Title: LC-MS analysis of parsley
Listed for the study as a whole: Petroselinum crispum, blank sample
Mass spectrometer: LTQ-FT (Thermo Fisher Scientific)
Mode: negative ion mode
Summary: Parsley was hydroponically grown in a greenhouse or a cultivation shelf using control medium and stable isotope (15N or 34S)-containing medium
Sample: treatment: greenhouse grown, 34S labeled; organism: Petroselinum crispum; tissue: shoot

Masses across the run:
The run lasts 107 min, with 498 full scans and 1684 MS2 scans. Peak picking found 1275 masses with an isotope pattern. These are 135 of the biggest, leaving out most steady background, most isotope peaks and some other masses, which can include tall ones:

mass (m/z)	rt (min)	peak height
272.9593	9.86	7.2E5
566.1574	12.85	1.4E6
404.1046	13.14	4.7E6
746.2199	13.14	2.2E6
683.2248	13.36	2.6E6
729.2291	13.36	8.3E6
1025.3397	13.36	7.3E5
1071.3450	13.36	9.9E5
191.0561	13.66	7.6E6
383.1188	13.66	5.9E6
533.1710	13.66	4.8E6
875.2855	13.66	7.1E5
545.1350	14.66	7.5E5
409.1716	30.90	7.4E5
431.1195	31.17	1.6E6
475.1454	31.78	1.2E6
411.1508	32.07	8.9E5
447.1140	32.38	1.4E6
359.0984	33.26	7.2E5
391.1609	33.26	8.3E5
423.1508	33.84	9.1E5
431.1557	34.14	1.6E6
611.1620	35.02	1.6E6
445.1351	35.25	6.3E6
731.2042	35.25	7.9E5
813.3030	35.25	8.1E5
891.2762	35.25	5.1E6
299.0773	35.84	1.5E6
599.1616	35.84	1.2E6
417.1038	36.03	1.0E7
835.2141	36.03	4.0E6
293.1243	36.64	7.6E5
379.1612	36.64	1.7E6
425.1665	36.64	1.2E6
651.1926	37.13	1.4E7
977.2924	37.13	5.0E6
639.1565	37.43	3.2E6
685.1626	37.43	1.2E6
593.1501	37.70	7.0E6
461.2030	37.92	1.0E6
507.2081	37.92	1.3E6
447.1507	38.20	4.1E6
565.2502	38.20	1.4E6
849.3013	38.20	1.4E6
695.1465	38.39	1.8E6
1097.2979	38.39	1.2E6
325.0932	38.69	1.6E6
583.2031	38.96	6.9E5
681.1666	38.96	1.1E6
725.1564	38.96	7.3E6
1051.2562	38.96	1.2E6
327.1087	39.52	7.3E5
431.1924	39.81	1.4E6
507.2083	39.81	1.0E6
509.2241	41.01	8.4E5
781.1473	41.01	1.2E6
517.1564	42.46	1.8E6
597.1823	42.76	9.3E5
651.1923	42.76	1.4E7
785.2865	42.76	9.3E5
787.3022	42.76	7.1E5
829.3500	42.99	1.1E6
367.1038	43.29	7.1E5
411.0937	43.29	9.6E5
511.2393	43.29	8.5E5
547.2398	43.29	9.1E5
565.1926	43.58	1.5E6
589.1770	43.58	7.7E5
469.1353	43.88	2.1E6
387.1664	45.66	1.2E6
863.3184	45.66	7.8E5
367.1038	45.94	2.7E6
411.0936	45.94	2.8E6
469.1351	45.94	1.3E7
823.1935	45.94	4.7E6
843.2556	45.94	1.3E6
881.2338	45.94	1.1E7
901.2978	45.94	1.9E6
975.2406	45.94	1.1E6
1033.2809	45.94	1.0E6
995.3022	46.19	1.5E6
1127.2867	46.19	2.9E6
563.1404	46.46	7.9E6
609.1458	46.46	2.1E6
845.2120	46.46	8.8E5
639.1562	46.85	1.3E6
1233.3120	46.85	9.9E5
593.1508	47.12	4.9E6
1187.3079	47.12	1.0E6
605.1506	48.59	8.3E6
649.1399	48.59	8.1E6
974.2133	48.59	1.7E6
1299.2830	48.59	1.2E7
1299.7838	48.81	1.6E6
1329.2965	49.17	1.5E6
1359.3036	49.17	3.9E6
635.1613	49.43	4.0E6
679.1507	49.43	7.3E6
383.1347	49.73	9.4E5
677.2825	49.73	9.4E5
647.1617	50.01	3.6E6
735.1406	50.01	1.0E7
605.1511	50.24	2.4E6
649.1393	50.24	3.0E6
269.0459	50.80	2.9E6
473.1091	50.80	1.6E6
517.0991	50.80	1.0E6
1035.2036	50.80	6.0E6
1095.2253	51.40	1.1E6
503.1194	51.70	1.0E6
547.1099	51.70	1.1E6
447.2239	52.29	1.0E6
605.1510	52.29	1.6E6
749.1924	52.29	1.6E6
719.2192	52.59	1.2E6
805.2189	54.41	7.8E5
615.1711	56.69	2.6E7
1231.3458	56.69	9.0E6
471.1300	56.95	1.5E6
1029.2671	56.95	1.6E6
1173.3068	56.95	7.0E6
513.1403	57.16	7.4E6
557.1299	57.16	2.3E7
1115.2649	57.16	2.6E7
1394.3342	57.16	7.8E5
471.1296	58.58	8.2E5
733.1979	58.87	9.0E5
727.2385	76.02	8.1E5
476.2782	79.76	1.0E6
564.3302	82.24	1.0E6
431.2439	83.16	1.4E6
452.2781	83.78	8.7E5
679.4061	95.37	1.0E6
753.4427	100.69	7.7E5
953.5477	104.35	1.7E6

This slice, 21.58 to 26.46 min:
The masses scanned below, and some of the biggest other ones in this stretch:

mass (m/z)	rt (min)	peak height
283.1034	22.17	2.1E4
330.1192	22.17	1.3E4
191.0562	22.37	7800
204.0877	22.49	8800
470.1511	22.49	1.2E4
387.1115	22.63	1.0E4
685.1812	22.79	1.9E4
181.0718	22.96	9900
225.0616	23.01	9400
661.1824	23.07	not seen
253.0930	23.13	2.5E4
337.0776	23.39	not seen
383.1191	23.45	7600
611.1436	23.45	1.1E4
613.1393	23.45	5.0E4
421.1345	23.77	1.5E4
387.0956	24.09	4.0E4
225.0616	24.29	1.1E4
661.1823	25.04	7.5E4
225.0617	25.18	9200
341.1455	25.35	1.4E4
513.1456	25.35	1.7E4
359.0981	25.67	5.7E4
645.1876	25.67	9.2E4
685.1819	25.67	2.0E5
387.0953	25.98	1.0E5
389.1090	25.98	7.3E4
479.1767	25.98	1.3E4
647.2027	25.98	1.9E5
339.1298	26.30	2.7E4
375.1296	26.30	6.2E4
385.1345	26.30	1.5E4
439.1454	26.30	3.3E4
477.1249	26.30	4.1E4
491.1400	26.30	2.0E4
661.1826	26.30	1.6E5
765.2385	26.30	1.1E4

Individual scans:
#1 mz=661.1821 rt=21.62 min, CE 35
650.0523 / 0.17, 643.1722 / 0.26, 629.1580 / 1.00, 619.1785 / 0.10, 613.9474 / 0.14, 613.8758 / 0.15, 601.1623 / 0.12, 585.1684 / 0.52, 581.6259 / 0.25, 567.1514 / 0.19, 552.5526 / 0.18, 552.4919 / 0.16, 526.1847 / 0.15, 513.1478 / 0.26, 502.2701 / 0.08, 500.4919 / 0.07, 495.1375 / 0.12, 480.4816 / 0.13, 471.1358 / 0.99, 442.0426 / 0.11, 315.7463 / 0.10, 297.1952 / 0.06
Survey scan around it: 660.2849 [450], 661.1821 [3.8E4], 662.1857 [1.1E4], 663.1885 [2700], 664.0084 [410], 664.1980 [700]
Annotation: Losses from the precursor: H2O to 643.1722, CH4O to 629.1580, C2H4O2 to 601.1623. No confident formula. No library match.

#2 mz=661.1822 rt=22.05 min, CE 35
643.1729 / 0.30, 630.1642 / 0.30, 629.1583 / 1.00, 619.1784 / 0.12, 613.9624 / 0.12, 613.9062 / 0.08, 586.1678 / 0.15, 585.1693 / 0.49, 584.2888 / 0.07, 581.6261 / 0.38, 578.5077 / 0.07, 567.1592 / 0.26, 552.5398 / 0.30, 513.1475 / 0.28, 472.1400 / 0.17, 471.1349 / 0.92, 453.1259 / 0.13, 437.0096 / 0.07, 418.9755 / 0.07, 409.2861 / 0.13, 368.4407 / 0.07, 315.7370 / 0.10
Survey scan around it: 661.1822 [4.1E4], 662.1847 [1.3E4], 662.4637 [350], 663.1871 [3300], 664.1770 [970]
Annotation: Losses from the precursor: H2O to 643.1729, CH4O to 629.1583. No confident formula. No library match.

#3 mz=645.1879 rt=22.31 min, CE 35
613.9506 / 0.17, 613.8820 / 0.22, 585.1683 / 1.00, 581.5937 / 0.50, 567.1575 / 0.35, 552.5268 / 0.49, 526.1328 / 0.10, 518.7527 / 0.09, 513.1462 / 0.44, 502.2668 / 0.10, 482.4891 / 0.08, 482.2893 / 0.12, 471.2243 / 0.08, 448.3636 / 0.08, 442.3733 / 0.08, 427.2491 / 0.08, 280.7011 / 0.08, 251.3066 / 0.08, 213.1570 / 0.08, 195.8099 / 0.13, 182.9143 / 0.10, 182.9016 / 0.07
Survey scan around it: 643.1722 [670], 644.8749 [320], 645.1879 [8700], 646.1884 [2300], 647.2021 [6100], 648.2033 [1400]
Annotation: Losses from the precursor: C2H4O2 to 585.1683, C5H8O4 to 513.1462. No confident formula. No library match.

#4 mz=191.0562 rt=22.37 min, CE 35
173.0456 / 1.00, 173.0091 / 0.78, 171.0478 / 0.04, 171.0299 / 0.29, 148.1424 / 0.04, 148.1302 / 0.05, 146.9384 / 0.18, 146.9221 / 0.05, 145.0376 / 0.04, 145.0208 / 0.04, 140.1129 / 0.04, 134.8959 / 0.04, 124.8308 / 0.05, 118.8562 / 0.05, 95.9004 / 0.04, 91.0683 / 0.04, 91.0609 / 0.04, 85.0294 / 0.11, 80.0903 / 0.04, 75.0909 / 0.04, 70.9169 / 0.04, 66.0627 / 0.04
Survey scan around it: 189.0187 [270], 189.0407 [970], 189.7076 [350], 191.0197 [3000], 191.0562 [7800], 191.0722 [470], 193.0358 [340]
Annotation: [M-H]- of C7H12O6; best candidate, uncertain: Quinic acid, O=C(O)C1(O)CC(O)C(O)C(O)C1.

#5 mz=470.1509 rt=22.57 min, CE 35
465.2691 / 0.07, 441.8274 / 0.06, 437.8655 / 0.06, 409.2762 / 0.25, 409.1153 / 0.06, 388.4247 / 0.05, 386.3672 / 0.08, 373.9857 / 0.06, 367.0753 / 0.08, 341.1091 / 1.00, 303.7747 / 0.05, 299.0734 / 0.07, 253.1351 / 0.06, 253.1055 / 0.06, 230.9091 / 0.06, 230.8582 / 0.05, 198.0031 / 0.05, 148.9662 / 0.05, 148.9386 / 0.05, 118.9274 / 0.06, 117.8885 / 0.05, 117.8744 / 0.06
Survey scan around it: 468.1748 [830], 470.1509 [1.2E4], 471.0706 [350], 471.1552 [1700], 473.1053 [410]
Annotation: Tentative composition C17H28NO14-. Confidence 0.57.
Peaks:
  m/z 341.1091 C12H21O11- loss of C5H7NO3

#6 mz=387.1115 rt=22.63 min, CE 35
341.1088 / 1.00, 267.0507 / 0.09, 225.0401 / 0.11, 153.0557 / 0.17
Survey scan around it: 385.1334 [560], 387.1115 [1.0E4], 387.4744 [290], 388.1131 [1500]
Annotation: Candidate ion formulas, none certain: C17H25O6P2-, score 0.17. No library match.

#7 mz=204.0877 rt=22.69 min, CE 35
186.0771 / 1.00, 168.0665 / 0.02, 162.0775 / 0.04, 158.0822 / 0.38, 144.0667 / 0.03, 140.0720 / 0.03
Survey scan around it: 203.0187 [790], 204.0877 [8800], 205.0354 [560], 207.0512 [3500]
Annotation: Composition C8H14NO5-; not identified further. Confidence 0.96.
Peaks:
  m/z 158.0822 C7H12NO3- loss of CH2O2
  m/z 186.0771 C8H12NO4- loss of H2O

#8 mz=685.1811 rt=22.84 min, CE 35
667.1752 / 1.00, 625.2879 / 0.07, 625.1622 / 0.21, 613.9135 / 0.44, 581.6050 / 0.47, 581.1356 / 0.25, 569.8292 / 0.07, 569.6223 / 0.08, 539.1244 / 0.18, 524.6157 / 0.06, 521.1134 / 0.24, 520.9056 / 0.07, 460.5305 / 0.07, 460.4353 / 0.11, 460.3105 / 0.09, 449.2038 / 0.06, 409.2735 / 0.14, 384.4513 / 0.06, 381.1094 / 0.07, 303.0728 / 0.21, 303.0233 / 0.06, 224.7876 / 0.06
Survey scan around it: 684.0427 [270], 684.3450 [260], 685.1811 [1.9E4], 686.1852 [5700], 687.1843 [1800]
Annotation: Losses from the precursor: C2H4O2 to 625.1622, C6H10O4 to 539.1244. No confident formula. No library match.

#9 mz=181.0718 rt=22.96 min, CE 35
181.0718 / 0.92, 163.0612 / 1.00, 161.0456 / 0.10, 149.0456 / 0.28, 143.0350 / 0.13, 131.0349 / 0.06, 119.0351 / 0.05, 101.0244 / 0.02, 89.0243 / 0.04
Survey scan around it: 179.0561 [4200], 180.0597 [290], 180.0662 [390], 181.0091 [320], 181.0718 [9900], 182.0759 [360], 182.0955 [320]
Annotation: Likely Mannitol, OCC(O)C(O)C(O)C(O)CO or a close isomer (C6H14O6, [M-H]-). Confidence 0.89. Class: Organooxygen compounds.
Peaks:
  m/z 89.0243 C3H5O3- loss of C3H8O3
  m/z 119.0351 C4H7O4- loss of C2H6O2
  m/z 131.0349 C5H7O4-
  m/z 149.0456 C5H9O5- loss of CH4O
  m/z 163.0612 C6H11O5- loss of H2O
  m/z 181.0718 C6H13O6- precursor

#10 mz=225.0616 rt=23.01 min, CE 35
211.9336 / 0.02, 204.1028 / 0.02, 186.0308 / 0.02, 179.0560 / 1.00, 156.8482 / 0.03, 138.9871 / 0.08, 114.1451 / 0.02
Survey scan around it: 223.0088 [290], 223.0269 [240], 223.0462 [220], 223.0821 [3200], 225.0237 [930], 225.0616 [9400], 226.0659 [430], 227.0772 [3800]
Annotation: Composition C7H13O8-; not identified further. Confidence 0.96.
Peaks:
  m/z 179.0560 C6H11O6- loss of CH2O2

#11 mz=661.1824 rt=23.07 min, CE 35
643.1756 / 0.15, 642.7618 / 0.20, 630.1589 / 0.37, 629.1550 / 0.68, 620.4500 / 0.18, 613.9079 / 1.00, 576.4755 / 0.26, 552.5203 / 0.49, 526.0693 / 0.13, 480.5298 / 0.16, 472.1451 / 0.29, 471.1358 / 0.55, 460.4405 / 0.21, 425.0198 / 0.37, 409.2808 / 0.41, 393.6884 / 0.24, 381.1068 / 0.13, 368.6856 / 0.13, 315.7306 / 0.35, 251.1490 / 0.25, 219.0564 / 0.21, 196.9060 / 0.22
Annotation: Tentative composition C24H37O21-. Some main peaks are unassigned, so the spectrum may be mixed.

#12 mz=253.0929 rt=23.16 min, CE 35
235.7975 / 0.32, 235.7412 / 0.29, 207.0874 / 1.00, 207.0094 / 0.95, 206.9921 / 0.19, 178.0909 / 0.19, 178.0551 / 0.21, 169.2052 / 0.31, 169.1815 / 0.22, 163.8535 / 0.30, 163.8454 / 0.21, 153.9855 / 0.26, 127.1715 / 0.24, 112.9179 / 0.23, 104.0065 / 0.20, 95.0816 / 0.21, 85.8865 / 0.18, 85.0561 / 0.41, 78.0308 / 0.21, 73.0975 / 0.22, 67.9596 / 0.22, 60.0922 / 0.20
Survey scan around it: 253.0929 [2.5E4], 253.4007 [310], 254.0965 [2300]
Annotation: Tentative composition C9H17O8-. Some main peaks are unassigned, so the spectrum may be mixed.

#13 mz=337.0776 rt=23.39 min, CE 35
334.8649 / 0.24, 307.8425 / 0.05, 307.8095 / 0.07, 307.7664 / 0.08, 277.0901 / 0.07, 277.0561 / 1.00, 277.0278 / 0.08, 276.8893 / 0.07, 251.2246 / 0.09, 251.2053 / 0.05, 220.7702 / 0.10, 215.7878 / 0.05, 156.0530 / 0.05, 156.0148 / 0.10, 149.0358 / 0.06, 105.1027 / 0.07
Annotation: Composition C12H17O11-; not identified further. Confidence 0.99. Class: Fatty Acyls.
Peaks:
  m/z 277.0561 C10H13O9- loss of C2H4O2

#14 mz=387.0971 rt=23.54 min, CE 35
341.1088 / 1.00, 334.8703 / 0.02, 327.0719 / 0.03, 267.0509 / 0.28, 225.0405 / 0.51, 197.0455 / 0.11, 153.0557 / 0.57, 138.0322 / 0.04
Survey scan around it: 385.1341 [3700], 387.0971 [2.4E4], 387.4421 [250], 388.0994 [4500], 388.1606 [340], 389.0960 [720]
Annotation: Candidate ion formulas, none certain: C13H23O11S-, score 0.68; C14H19N4O7S-, score 0.20. If C13H23O11S-: fragments: 341.1088 C12H21O11-, 267.0509 C12H11O7-, 225.0405 C10H9O6-, 197.0455 C9H9O5-, 153.0557 C8H9O3-. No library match.

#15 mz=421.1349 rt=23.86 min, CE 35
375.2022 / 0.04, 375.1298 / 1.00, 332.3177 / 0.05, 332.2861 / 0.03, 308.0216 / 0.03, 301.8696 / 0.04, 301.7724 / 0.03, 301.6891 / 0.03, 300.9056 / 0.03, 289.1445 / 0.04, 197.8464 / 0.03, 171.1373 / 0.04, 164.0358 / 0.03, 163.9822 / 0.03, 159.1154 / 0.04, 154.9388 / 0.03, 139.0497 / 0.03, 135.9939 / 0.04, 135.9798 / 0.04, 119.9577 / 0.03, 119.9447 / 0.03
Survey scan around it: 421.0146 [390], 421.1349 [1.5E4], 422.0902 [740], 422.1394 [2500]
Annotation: Composition C17H25O12-; not identified further. Confidence 0.91.
Peaks:
  m/z 375.1298 C16H23O10- loss of CH2O2

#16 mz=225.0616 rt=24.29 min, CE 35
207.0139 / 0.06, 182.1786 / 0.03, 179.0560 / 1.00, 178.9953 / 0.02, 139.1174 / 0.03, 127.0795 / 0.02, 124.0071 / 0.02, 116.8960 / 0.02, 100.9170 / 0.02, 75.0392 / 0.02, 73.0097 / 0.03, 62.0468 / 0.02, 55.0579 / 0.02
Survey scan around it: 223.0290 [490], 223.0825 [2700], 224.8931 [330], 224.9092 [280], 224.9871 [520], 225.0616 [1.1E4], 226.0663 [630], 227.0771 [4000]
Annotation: Composition C7H13O8-; not identified further. Confidence 0.98.
Peaks:
  m/z 179.0560 C6H11O6- loss of CH2O2

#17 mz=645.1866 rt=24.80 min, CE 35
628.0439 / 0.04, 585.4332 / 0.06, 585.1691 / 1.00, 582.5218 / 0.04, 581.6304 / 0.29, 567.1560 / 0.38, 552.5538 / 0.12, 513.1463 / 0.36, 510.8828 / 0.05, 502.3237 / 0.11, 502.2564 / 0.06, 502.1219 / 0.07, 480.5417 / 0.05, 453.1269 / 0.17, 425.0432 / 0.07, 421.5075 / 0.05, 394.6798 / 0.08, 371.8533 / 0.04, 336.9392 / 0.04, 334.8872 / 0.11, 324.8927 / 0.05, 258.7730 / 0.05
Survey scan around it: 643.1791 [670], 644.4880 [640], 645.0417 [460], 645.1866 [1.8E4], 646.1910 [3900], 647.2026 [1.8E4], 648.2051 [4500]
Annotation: Losses from the precursor: C5H8O4 to 513.1463. Candidate ion formulas, none certain: C24H37O20-, score 0.48. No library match.

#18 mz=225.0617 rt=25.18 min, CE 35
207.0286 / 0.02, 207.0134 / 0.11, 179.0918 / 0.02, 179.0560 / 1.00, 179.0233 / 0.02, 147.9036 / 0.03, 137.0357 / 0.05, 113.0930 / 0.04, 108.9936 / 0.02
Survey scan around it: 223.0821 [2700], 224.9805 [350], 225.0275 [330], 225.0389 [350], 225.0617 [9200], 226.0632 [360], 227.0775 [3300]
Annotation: Composition C7H13O8-; not identified further. Confidence 0.96.
Peaks:
  m/z 179.0560 C6H11O6- loss of CH2O2

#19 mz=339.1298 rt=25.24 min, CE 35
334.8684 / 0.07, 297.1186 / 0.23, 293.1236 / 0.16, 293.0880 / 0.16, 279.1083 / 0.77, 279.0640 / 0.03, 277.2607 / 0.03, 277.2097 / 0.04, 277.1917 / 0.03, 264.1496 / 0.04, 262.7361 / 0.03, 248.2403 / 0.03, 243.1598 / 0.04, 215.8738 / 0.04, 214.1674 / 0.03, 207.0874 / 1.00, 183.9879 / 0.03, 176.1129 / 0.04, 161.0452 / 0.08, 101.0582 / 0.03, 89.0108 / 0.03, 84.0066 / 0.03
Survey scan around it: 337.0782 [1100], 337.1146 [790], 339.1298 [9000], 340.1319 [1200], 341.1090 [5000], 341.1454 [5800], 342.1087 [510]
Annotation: Composition C13H23O10-; not identified further. Confidence 0.96.
Peaks:
  m/z 161.0452 C6H9O5- loss of C7H14O5
  m/z 207.0874 C8H15O6- loss of C5H8O4
  m/z 279.1083 C11H19O8- loss of C2H4O2
  m/z 293.0880 C11H17O9- loss of C2H6O
  m/z 293.1236 C12H21O8- loss of CH2O2
  m/z 297.1186 C11H21O9- loss of C2H2O

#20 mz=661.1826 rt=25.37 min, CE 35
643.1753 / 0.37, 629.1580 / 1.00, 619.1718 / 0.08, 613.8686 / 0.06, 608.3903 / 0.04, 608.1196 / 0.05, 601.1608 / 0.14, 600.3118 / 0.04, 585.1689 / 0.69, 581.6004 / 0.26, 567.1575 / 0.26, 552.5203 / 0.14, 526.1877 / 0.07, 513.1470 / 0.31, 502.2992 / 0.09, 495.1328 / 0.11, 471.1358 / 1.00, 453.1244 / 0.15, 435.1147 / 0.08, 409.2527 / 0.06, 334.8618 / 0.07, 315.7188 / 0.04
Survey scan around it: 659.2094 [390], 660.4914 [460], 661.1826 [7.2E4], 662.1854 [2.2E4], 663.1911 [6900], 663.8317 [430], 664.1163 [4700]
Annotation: Tentative composition C24H37O21-. Confidence 0.58.
Peaks:
  m/z 435.1147 C17H23O13-
  m/z 453.1244 C17H25O14-
  m/z 471.1358 C17H27O15- loss of C7H10O6
  m/z 513.1470 C19H29O16- loss of C5H8O5
  m/z 567.1575 C22H31O17- loss of C2H6O4
  m/z 585.1689 C22H33O18- loss of C2H4O3
  m/z 601.1608 C22H33O19- loss of C2H4O2
  m/z 619.1718 C22H35O20- loss of C2H2O
  m/z 629.1580 C23H33O20- loss of CH4O
  m/z 643.1753 C24H35O20- loss of H2O

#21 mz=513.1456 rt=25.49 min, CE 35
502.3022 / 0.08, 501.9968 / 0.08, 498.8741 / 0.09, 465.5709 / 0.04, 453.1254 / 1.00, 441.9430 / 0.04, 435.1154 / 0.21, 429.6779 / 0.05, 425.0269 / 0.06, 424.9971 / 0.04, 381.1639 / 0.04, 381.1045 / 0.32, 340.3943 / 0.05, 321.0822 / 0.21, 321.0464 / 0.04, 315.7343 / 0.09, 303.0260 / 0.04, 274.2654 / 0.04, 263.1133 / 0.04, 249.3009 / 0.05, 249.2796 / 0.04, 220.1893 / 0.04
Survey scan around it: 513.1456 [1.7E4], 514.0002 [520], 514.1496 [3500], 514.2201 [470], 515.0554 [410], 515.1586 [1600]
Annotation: Losses from the precursor: C2H4O2 to 453.1254, C5H8O4 to 381.1045. Candidate ion formulas, none certain: C19H29O16-, score 0.66. If C19H29O16-: fragment formulas: 453.1254 C17H25O14-, 435.1154 C17H23O13-, 381.1045 C14H21O12-, 321.0822 C12H17O10-, 263.1133 C11H19O7-. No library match.

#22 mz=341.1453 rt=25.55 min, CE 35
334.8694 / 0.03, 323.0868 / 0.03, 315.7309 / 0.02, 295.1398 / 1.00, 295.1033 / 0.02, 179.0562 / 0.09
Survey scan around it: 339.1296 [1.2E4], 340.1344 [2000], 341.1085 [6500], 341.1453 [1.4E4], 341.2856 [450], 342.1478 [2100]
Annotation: Tentative composition C13H25O10-. Confidence 0.68.
Peaks:
  m/z 179.0562 C6H11O6- loss of C7H14O4
  m/z 295.1398 C12H23O8- loss of CH2O2

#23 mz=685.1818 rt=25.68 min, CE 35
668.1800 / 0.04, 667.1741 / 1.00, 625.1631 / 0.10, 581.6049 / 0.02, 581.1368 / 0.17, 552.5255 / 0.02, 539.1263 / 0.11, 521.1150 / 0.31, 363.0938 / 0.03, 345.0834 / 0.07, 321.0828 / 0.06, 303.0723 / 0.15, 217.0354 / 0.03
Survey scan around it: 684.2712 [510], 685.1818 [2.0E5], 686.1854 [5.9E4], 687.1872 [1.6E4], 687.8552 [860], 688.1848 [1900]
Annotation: C26H37O21- fits the precursor's mass; [M-H]- of C26H38O21. Structure not assigned.
Peaks:
  m/z 303.0723 C12H15O9-
  m/z 321.0828 C12H17O10-
  m/z 345.0834 C14H17O10-
  m/z 521.1150 C20H25O16- loss of C6H12O5
  m/z 539.1263 C20H27O17- loss of C6H10O4
  m/z 581.1368 C22H29O18- loss of C4H8O3
  m/z 625.1631 C24H33O19- loss of C2H4O2
  m/z 667.1741 C26H35O20- loss of H2O

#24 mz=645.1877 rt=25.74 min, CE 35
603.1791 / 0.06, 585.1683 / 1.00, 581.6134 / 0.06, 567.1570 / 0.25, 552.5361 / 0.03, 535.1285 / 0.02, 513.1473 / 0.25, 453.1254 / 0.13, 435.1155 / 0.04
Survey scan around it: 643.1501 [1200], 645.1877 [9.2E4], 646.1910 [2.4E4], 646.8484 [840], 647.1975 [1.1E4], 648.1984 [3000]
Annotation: Level 4: C24H37O20-.
Peaks:
  m/z 453.1254 C17H25O14- loss of C7H12O6
  m/z 513.1473 C19H29O16- loss of C5H8O4
  m/z 567.1570 C22H31O17- loss of C2H6O3
  m/z 585.1683 C22H33O18- loss of C2H4O2
  m/z 603.1791 C22H35O19- loss of C2H2O

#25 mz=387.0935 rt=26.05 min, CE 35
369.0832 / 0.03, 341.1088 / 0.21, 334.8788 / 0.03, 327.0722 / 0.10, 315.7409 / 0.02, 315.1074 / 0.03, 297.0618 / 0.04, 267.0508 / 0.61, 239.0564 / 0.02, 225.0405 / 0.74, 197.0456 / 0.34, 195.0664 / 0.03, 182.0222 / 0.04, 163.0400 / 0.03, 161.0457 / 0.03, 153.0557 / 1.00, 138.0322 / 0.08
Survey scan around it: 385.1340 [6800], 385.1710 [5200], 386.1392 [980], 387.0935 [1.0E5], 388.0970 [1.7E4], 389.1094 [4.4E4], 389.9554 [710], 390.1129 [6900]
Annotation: Best formula C16H20O11 as [M-H]-; not identified further.
Peaks:
  m/z 153.0557 C8H9O3-
  m/z 197.0456 C9H9O5- loss of C7H10O6
  m/z 225.0405 C10H9O6- loss of C6H10O5
  m/z 267.0508 C12H11O7- loss of C4H8O4
  m/z 327.0722 C14H15O9- loss of C2H4O2

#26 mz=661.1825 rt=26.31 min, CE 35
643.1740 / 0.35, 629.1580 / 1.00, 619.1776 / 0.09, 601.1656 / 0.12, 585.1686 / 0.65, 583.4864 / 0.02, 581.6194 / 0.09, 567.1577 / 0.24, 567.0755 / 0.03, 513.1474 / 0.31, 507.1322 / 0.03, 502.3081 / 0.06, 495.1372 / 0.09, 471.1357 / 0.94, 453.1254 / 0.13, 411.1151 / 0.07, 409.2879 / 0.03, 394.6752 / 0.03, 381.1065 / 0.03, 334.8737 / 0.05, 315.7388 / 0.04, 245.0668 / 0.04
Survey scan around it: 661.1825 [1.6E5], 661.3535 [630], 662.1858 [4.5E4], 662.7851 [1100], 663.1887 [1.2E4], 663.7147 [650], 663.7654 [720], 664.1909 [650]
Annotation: Tentative composition C24H37O21-. Confidence 0.58.
Peaks:
  m/z 411.1151 C15H23O13-
  m/z 453.1254 C17H25O14-
  m/z 471.1357 C17H27O15- loss of C7H10O6
  m/z 495.1372 C19H27O15- loss of C5H10O6
  m/z 513.1474 C19H29O16- loss of C5H8O5
  m/z 567.1577 C22H31O17- loss of C2H6O4
  m/z 585.1686 C22H33O18- loss of C2H4O3
  m/z 629.1580 C23H33O20- loss of CH4O
  m/z 643.1740 C24H35O20- loss of H2O

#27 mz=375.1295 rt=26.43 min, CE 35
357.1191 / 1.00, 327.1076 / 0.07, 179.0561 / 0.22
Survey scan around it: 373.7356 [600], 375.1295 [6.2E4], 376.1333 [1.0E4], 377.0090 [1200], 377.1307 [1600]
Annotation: Composition C16H23O10-; not identified further. Confidence 0.92.
Peaks:
  m/z 179.0561 C6H11O6- loss of C10H12O4
  m/z 327.1076 C15H19O8- loss of CH4O2
  m/z 357.1191 C16H21O9- loss of H2O

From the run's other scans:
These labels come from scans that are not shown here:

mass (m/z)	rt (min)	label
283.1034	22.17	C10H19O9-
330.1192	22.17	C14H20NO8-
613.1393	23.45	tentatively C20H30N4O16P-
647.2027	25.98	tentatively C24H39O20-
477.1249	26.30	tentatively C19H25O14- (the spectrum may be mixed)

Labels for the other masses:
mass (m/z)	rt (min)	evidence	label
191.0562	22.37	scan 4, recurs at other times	tentatively Quinic acid, C7H12O6 [M-H]- (perhaps background, or a peak's tail)
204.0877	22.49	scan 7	C8H14NO5-
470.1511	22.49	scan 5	tentatively C17H28NO14-
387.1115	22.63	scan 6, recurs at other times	unlabelled (perhaps background, or a peak's tail)
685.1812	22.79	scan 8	unlabelled
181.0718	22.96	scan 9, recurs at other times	likely Mannitol or an isomer, C6H14O6 [M-H]- (perhaps background, or a peak's tail)
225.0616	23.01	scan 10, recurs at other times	C7H13O8- (perhaps background, or a peak's tail)
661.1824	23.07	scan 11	tentatively C24H37O21- (the spectrum may be mixed) (not in the survey scan, so doubtful)
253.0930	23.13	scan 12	tentatively C9H17O8- (the spectrum may be mixed)
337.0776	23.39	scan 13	C12H17O11- (not in the survey scan, so doubtful)
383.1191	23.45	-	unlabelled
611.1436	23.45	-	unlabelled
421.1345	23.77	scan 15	C17H25O12-
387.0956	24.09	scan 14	unlabelled
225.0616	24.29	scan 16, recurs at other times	C7H13O8- (perhaps background, or a peak's tail)
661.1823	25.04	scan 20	tentatively C24H37O21-
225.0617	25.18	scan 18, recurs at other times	C7H13O8- (perhaps background, or a peak's tail)
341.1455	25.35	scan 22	tentatively C13H25O10-
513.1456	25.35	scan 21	unlabelled
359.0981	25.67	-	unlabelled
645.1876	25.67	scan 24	C24H37O20-
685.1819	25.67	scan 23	probably C26H38O21 [M-H]-
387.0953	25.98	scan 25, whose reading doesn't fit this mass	unlabelled
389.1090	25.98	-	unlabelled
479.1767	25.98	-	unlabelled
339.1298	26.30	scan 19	C13H23O10-
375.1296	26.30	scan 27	C16H23O10-
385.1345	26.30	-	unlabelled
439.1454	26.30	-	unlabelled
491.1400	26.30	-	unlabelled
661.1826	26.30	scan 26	tentatively C24H37O21-
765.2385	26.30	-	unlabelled